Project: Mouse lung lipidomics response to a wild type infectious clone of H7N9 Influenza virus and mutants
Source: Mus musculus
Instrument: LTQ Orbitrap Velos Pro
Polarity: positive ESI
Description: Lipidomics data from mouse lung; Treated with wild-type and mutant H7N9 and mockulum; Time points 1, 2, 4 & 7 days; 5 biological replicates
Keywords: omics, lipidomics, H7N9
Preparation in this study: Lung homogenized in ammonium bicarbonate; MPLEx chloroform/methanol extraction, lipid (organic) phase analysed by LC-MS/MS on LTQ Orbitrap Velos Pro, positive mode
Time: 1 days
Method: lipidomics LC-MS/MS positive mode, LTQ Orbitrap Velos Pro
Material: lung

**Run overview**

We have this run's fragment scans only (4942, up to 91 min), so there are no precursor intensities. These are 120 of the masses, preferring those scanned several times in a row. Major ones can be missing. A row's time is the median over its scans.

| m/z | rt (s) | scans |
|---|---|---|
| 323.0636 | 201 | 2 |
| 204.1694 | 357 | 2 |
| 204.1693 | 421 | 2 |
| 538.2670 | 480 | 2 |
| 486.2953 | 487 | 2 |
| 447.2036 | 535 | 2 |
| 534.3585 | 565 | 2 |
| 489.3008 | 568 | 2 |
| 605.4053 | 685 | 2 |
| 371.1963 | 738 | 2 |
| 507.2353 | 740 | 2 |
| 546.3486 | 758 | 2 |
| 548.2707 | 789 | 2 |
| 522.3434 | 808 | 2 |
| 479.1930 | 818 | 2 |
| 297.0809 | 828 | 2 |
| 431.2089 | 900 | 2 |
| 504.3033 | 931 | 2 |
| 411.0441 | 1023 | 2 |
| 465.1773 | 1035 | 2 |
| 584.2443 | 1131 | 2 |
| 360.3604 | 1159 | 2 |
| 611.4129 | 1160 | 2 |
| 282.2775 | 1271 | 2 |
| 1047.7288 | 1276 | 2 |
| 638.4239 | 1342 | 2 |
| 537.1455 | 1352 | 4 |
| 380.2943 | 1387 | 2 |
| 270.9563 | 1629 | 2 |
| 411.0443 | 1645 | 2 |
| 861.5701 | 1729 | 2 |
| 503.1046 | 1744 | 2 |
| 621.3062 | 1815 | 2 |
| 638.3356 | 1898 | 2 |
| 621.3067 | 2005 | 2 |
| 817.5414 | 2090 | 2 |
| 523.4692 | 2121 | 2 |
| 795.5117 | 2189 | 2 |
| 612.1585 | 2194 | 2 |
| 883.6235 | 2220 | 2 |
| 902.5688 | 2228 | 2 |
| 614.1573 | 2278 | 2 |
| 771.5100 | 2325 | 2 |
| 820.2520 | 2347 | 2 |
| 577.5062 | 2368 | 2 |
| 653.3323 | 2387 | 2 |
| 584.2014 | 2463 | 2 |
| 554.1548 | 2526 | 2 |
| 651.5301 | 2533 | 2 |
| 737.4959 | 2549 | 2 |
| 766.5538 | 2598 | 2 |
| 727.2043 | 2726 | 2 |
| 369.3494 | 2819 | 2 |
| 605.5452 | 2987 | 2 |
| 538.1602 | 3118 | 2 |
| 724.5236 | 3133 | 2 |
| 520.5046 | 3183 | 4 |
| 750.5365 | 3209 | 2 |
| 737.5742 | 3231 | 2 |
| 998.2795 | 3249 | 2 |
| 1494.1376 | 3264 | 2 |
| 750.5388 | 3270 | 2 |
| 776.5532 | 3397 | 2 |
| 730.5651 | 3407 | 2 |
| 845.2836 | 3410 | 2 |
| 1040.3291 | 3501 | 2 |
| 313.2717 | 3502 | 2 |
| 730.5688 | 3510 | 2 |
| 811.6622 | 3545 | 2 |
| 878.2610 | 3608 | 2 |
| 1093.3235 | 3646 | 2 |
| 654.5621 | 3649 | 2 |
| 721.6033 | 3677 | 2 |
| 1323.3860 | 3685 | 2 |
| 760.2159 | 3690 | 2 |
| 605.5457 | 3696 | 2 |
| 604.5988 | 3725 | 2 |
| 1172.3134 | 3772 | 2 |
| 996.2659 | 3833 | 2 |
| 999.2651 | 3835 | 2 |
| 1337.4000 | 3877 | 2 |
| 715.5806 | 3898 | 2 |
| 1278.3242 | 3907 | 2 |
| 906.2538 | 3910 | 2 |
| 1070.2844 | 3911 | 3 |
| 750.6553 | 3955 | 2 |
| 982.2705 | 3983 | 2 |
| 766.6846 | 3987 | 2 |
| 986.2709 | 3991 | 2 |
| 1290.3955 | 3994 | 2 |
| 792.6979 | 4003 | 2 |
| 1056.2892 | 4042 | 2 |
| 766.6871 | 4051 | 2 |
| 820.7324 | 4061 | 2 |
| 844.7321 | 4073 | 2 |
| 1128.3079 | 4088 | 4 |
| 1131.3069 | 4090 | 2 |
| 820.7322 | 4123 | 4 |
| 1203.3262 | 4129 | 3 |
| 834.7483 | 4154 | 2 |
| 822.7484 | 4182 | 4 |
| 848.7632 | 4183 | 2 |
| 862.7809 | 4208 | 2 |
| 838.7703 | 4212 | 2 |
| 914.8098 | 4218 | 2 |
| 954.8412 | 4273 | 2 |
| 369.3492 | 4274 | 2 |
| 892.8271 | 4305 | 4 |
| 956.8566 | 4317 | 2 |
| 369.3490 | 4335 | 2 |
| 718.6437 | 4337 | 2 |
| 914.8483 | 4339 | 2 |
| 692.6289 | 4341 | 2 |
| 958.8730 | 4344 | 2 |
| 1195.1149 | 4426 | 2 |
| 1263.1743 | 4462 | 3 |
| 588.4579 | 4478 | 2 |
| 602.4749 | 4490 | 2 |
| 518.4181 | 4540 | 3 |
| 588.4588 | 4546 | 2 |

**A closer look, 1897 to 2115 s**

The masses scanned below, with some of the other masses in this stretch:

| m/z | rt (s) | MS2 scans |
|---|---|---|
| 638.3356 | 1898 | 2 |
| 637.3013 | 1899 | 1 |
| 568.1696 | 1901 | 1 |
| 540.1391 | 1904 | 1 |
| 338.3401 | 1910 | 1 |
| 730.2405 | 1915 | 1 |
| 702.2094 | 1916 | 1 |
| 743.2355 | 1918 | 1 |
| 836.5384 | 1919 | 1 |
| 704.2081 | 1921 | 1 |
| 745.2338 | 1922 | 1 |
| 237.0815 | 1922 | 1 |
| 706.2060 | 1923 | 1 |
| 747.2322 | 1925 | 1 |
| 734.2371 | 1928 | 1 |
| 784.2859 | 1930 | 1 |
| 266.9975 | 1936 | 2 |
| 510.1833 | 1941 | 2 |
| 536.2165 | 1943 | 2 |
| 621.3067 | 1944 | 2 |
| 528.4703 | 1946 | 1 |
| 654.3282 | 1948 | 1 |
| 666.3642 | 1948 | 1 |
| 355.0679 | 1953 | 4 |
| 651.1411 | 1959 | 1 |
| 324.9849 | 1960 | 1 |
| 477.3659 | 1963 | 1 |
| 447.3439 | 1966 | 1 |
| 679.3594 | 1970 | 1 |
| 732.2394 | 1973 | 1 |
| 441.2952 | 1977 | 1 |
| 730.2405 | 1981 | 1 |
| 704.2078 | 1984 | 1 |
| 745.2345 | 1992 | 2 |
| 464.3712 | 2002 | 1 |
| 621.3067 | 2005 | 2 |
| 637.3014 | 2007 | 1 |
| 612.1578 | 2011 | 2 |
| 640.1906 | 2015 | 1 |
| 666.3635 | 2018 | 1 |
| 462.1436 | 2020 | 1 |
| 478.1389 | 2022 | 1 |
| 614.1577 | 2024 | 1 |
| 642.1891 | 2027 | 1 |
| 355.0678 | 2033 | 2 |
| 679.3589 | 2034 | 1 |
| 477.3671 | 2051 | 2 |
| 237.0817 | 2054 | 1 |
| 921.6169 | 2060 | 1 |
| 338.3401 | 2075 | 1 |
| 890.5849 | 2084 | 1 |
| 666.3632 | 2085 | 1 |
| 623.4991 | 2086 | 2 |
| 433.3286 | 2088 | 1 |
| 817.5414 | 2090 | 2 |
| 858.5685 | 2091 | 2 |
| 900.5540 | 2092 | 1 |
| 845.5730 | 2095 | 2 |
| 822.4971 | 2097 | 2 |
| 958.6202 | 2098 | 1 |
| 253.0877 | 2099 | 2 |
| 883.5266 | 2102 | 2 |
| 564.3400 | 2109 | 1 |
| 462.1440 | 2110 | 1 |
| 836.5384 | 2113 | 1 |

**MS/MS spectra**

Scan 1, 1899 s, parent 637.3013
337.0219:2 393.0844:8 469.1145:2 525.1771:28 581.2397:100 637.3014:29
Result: Neutral losses: C4H8 to 581.2397. Tentative formulas, best first: C29H49O15+ 0.85. If right, neutral C29H48O15, [M+H]+. If C29H49O15+: assigned product ions: 581.2397 C25H41O15+, 525.1771 C21H33O15+, 393.0844 C11H21O15+.

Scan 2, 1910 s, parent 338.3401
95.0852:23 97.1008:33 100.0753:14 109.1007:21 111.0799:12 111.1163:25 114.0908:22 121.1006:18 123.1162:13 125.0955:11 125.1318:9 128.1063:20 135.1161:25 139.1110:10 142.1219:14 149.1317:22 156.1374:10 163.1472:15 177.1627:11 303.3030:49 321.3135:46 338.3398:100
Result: C22H44NO+; most likely C22H43NO as [M+H]+. No structure assigned. Class: Fatty Acyls.
Peak assignments: 338.3398 precursor; 321.3135 C22H41O+ (loss of NH3); 303.3030 C22H39+ (loss of H2O + NH3); 177.1627 C13H21+; 163.1472 C12H19+; 156.1374 C9H18NO+; 149.1317 C11H17+; 142.1219 C8H16NO+; 139.1110 C9H15O+; 135.1161 C10H15+; 128.1063 C7H14NO+; 125.1318 C9H17+; 125.0955 C8H13O+; 123.1162 C9H15+; 121.1006 C9H13+; 114.0908 C6H12NO+; 111.1163 C8H15+; 111.0799 C7H11O+; 109.1007 C8H13+; 100.0753 C5H10NO+; 97.1008 C7H13+; 95.0852 C7H11+

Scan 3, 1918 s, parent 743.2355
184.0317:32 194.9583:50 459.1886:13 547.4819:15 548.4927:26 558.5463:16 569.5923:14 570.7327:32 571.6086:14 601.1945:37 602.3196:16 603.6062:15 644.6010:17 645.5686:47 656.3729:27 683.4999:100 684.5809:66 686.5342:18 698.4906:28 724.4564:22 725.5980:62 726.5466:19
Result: Ion formula probably C33H43O19+. This scan alone may not settle the call. Much of the strong signal is not assigned to this ion.

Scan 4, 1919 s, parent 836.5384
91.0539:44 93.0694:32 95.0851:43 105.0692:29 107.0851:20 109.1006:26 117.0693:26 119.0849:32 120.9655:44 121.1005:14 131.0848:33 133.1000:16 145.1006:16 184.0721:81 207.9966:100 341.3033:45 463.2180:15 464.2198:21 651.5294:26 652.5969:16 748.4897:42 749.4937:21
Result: Lipid PS 40:6 (C46H78NO10P, [M+H]+); chains and positions are not fixed.
Peak assignments: 748.4897 C42H71NO8P+ (loss of C4H8O2); 652.5969 C44H78NO2+; 341.3033 C21H41O3+; 184.0721 C5H15NO4P+; 145.1006 C11H13+; 133.1000 C10H13+; 131.0848 C10H11+; 121.1005 C9H13+; 119.0849 C9H11+; 117.0693 C9H9+; 109.1006 C8H13+; 107.0851 C8H11+; 105.0692 C8H9+; 95.0851 C7H11+; 93.0694 C7H9+; 91.0539 C7H7+

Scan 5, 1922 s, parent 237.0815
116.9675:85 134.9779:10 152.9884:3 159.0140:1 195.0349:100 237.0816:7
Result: Likely inorganic or metal-containing ion.

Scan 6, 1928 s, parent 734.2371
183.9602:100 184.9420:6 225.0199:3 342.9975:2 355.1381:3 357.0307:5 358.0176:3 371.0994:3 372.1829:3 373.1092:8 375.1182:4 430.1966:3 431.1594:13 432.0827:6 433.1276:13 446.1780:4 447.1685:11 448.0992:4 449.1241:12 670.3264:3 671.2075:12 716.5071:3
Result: Tentative formulas, best first: C36H41NNaO14+ 0.16.

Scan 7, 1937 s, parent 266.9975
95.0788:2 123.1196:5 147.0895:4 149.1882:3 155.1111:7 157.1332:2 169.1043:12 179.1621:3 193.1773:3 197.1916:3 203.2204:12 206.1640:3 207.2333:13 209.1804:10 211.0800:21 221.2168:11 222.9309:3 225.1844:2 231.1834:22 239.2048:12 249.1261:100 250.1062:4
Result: Likely inorganic or metal-containing ion. This scan alone may not settle the call.

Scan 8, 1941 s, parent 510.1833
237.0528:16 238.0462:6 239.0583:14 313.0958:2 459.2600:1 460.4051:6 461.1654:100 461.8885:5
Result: Tentative formulas, best first: C22H34NNaO9P+ 0.14.

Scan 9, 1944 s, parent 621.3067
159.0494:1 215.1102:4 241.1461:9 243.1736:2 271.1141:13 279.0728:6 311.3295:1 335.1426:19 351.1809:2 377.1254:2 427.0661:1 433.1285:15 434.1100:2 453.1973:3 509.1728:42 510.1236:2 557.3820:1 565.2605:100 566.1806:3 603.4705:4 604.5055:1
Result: The ion is C33H51O7P2+. This scan alone may not settle the call.

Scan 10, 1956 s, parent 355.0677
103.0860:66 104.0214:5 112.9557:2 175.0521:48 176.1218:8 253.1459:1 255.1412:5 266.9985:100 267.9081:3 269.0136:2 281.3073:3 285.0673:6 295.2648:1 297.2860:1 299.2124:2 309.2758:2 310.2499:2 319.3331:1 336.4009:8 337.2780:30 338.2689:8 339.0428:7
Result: Likely siloxane background ion. This scan alone may not settle the call.

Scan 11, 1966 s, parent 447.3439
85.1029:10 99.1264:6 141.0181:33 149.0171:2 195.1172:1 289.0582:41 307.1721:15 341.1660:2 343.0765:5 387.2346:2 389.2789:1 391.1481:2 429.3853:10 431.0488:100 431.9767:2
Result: Ion formula probably C28H47O4+. Much of the strong signal is not assigned to this ion.

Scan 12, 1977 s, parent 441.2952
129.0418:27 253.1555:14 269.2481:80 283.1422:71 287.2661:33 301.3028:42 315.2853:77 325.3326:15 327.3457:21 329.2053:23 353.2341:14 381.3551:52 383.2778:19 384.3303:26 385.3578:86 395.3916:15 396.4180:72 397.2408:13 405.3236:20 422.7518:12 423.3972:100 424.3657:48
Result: Ion formula probably C26H42NaO4+. Another ion of the same compound would help confirm this.

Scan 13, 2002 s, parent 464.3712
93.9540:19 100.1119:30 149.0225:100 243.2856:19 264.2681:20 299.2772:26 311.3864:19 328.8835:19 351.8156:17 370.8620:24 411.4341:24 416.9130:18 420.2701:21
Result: Ion formula probably C28H50NO4+.

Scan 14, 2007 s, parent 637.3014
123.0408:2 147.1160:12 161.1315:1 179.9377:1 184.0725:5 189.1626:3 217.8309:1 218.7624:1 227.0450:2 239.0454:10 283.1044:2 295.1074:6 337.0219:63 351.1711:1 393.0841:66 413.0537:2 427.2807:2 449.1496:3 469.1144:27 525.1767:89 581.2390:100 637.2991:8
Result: Ion formula probably C33H51O8P2+.
Peak assignments: 637.2991 precursor; 581.2390 C29H43O8P2+ (loss of C4H8); 525.1767 C25H35O8P2+; 469.1144 C21H27O8P2+; 393.0841 C15H23O8P2+; 337.0219 C11H15O8P2+; 295.1074 C15H20O4P+; 239.0454 C11H12O4P+; 147.1160 C11H15+
Structure candidates for C33H50O8P2 [M+H]+, most likely first: CC(C)(C)c1ccc(OP2(=O)OCC3(CO2)COP(=O)(Oc2ccc(C(C)(C)C)cc2C(C)(C)C)OC3)c(C(C)(C)C)c1 (0.28); not listed (0.72)

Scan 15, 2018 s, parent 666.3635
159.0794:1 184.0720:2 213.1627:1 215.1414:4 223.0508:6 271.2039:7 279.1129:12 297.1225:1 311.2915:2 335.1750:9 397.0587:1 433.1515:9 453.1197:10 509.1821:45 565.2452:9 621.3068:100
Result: Neutral losses: C2H7N to 621.3068. Tentative formulas, best first: C29H57NNaO14+ 0.08.

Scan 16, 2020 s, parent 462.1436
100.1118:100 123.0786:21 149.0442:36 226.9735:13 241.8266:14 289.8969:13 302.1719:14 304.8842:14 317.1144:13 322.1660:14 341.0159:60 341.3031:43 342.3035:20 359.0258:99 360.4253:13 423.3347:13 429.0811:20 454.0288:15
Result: Likely siloxane background ion.

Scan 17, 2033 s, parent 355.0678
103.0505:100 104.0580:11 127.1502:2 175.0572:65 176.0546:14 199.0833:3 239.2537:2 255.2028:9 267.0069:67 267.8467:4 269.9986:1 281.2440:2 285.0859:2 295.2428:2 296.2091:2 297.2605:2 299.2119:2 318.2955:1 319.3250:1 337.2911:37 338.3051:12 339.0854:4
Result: Likely siloxane background ion. This scan alone may not settle the call.

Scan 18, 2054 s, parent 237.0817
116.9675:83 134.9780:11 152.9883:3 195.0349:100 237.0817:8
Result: Likely inorganic or metal-containing ion.

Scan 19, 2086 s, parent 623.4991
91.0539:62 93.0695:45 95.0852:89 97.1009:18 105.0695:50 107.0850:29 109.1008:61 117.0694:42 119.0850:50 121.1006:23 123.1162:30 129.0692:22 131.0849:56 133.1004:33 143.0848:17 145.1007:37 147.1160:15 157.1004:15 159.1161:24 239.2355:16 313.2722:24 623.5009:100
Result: C41H67O4+; most likely C41H68O5 as [M+H-H2O]+. No structure assigned. Class: Glycerolipids.
Peak assignments: 623.5009 precursor; 313.2722 C19H37O3+; 239.2355 C16H31O+; 159.1161 C12H15+; 157.1004 C12H13+; 147.1160 C11H15+; 145.1007 C11H13+; 143.0848 C11H11+; 133.1004 C10H13+; 131.0849 C10H11+; 129.0692 C10H9+; 123.1162 C9H15+; 121.1006 C9H13+; 119.0850 C9H11+; 117.0694 C9H9+; 109.1008 C8H13+; 107.0850 C8H11+; 105.0695 C8H9+; 97.1009 C7H13+; 95.0852 C7H11+; 93.0695 C7H9+; 91.0539 C7H7+

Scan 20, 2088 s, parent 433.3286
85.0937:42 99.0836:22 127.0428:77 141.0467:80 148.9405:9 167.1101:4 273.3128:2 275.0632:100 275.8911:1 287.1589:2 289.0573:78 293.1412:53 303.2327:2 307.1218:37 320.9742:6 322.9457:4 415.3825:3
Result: Ion formula probably C27H45O4+. This scan alone may not settle the call. Much of the strong signal is not assigned to this ion.

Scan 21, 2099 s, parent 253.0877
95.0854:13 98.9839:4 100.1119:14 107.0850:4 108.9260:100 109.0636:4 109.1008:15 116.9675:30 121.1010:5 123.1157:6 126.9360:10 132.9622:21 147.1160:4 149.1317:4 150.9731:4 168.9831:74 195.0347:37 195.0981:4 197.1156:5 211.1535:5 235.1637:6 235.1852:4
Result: Small ions: 123.1157 C9H15+, 109.1008 C8H13+, 95.0854 C7H11+.

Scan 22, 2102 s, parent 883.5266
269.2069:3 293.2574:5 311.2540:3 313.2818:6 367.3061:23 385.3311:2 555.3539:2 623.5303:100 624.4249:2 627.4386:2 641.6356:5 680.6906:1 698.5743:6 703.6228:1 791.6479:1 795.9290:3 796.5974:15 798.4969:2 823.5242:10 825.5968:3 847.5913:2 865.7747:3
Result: Probably PI 38:6, C47H79O13P, as [M+H]+. This scan alone may not settle the call.

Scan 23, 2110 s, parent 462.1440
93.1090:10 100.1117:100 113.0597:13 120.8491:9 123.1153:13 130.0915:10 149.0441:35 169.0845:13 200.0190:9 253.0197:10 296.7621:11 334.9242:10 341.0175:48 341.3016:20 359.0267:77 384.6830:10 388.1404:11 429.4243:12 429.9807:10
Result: Likely siloxane background ion.

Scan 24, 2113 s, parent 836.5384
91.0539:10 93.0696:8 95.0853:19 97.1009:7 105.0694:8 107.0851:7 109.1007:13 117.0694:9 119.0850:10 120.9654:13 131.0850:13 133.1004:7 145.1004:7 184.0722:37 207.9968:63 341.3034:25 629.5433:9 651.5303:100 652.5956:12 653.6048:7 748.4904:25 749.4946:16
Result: The ion is C46H79NO10P+. Class: Glycerophospholipids.
Peak assignments: 748.4904 C42H71NO8P+ (loss of C4H8O2); 341.3034 C21H41O3+; 184.0722 C5H15NO4P+; 145.1004 C11H13+; 133.1004 C10H13+; 131.0850 C10H11+; 119.0850 C9H11+; 117.0694 C9H9+; 109.1007 C8H13+; 107.0851 C8H11+; 105.0694 C8H9+; 97.1009 C7H13+; 95.0853 C7H11+; 93.0696 C7H9+; 91.0539 C7H7+

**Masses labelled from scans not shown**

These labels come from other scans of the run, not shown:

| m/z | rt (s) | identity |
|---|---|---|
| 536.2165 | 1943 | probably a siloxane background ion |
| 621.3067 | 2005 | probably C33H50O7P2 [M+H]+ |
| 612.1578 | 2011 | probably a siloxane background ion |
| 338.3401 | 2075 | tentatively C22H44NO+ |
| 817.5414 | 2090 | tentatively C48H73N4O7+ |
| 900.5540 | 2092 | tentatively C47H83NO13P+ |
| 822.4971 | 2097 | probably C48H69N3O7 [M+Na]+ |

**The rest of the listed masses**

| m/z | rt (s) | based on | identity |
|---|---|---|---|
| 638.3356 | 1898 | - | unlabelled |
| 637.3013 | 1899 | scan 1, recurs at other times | unlabelled (perhaps background, or a peak's tail) |
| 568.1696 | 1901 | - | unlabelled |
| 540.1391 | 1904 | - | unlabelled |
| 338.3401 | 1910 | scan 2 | probably C22H43NO [M+H]+ |
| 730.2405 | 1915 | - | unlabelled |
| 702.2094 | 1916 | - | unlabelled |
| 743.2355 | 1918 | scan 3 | tentatively C33H43O19+ (the spectrum may be mixed) |
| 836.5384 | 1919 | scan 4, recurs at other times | PS 40:6, C46H78NO10P [M+H]+ (perhaps background, or a peak's tail) |
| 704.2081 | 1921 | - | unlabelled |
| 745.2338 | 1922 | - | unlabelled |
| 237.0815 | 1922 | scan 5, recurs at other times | probably an inorganic or metal-containing ion (perhaps background, or a peak's tail) |
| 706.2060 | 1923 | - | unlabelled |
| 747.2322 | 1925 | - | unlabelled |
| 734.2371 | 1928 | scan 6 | unlabelled |
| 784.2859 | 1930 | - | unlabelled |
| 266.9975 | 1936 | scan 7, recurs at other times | probably an inorganic or metal-containing ion (perhaps background, or a peak's tail) |
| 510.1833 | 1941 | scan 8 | unlabelled |
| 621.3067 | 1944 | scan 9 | probably C33H51O7P2+ |
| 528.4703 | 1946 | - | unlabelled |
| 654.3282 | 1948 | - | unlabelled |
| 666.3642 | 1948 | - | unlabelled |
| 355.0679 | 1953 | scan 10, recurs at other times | probably a siloxane background ion (perhaps background, or a peak's tail) |
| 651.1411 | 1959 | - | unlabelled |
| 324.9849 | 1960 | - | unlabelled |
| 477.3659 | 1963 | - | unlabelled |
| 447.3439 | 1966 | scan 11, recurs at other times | tentatively C28H47O4+ (the spectrum may be mixed) (perhaps background, or a peak's tail) |
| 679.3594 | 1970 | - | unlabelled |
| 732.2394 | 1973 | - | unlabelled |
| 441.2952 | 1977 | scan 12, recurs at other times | tentatively C26H42NaO4+ (perhaps background, or a peak's tail) |
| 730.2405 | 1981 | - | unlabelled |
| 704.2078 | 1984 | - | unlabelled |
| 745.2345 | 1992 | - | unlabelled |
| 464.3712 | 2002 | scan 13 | tentatively C28H50NO4+ |
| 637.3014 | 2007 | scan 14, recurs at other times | tentatively C33H51O8P2+ (perhaps background, or a peak's tail) |
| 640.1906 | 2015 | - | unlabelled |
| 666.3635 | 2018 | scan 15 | unlabelled |
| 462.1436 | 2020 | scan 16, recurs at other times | probably a siloxane background ion (perhaps background, or a peak's tail) |
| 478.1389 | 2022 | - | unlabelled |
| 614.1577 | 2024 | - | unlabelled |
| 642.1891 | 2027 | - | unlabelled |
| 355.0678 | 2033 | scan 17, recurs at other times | probably a siloxane background ion (perhaps background, or a peak's tail) |
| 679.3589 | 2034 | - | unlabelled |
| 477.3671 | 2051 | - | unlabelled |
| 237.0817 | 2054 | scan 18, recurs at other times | probably an inorganic or metal-containing ion (perhaps background, or a peak's tail) |
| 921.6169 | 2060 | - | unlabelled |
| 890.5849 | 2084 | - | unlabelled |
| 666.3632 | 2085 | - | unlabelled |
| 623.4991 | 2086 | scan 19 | probably C41H68O5 [M+H-H2O]+ |
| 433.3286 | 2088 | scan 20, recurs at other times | tentatively C27H45O4+ (the spectrum may be mixed) (perhaps background, or a peak's tail) |
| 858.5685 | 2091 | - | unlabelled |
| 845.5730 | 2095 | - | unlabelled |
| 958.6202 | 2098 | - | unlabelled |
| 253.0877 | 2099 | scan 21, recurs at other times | unlabelled (perhaps background, or a peak's tail) |
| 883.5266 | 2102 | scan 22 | likely PI 38:6, C47H79O13P [M+H]+ |
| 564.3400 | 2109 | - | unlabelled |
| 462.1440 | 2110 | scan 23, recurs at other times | probably a siloxane background ion (perhaps background, or a peak's tail) |
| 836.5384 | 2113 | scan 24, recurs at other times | C46H79NO10P+ (perhaps background, or a peak's tail) |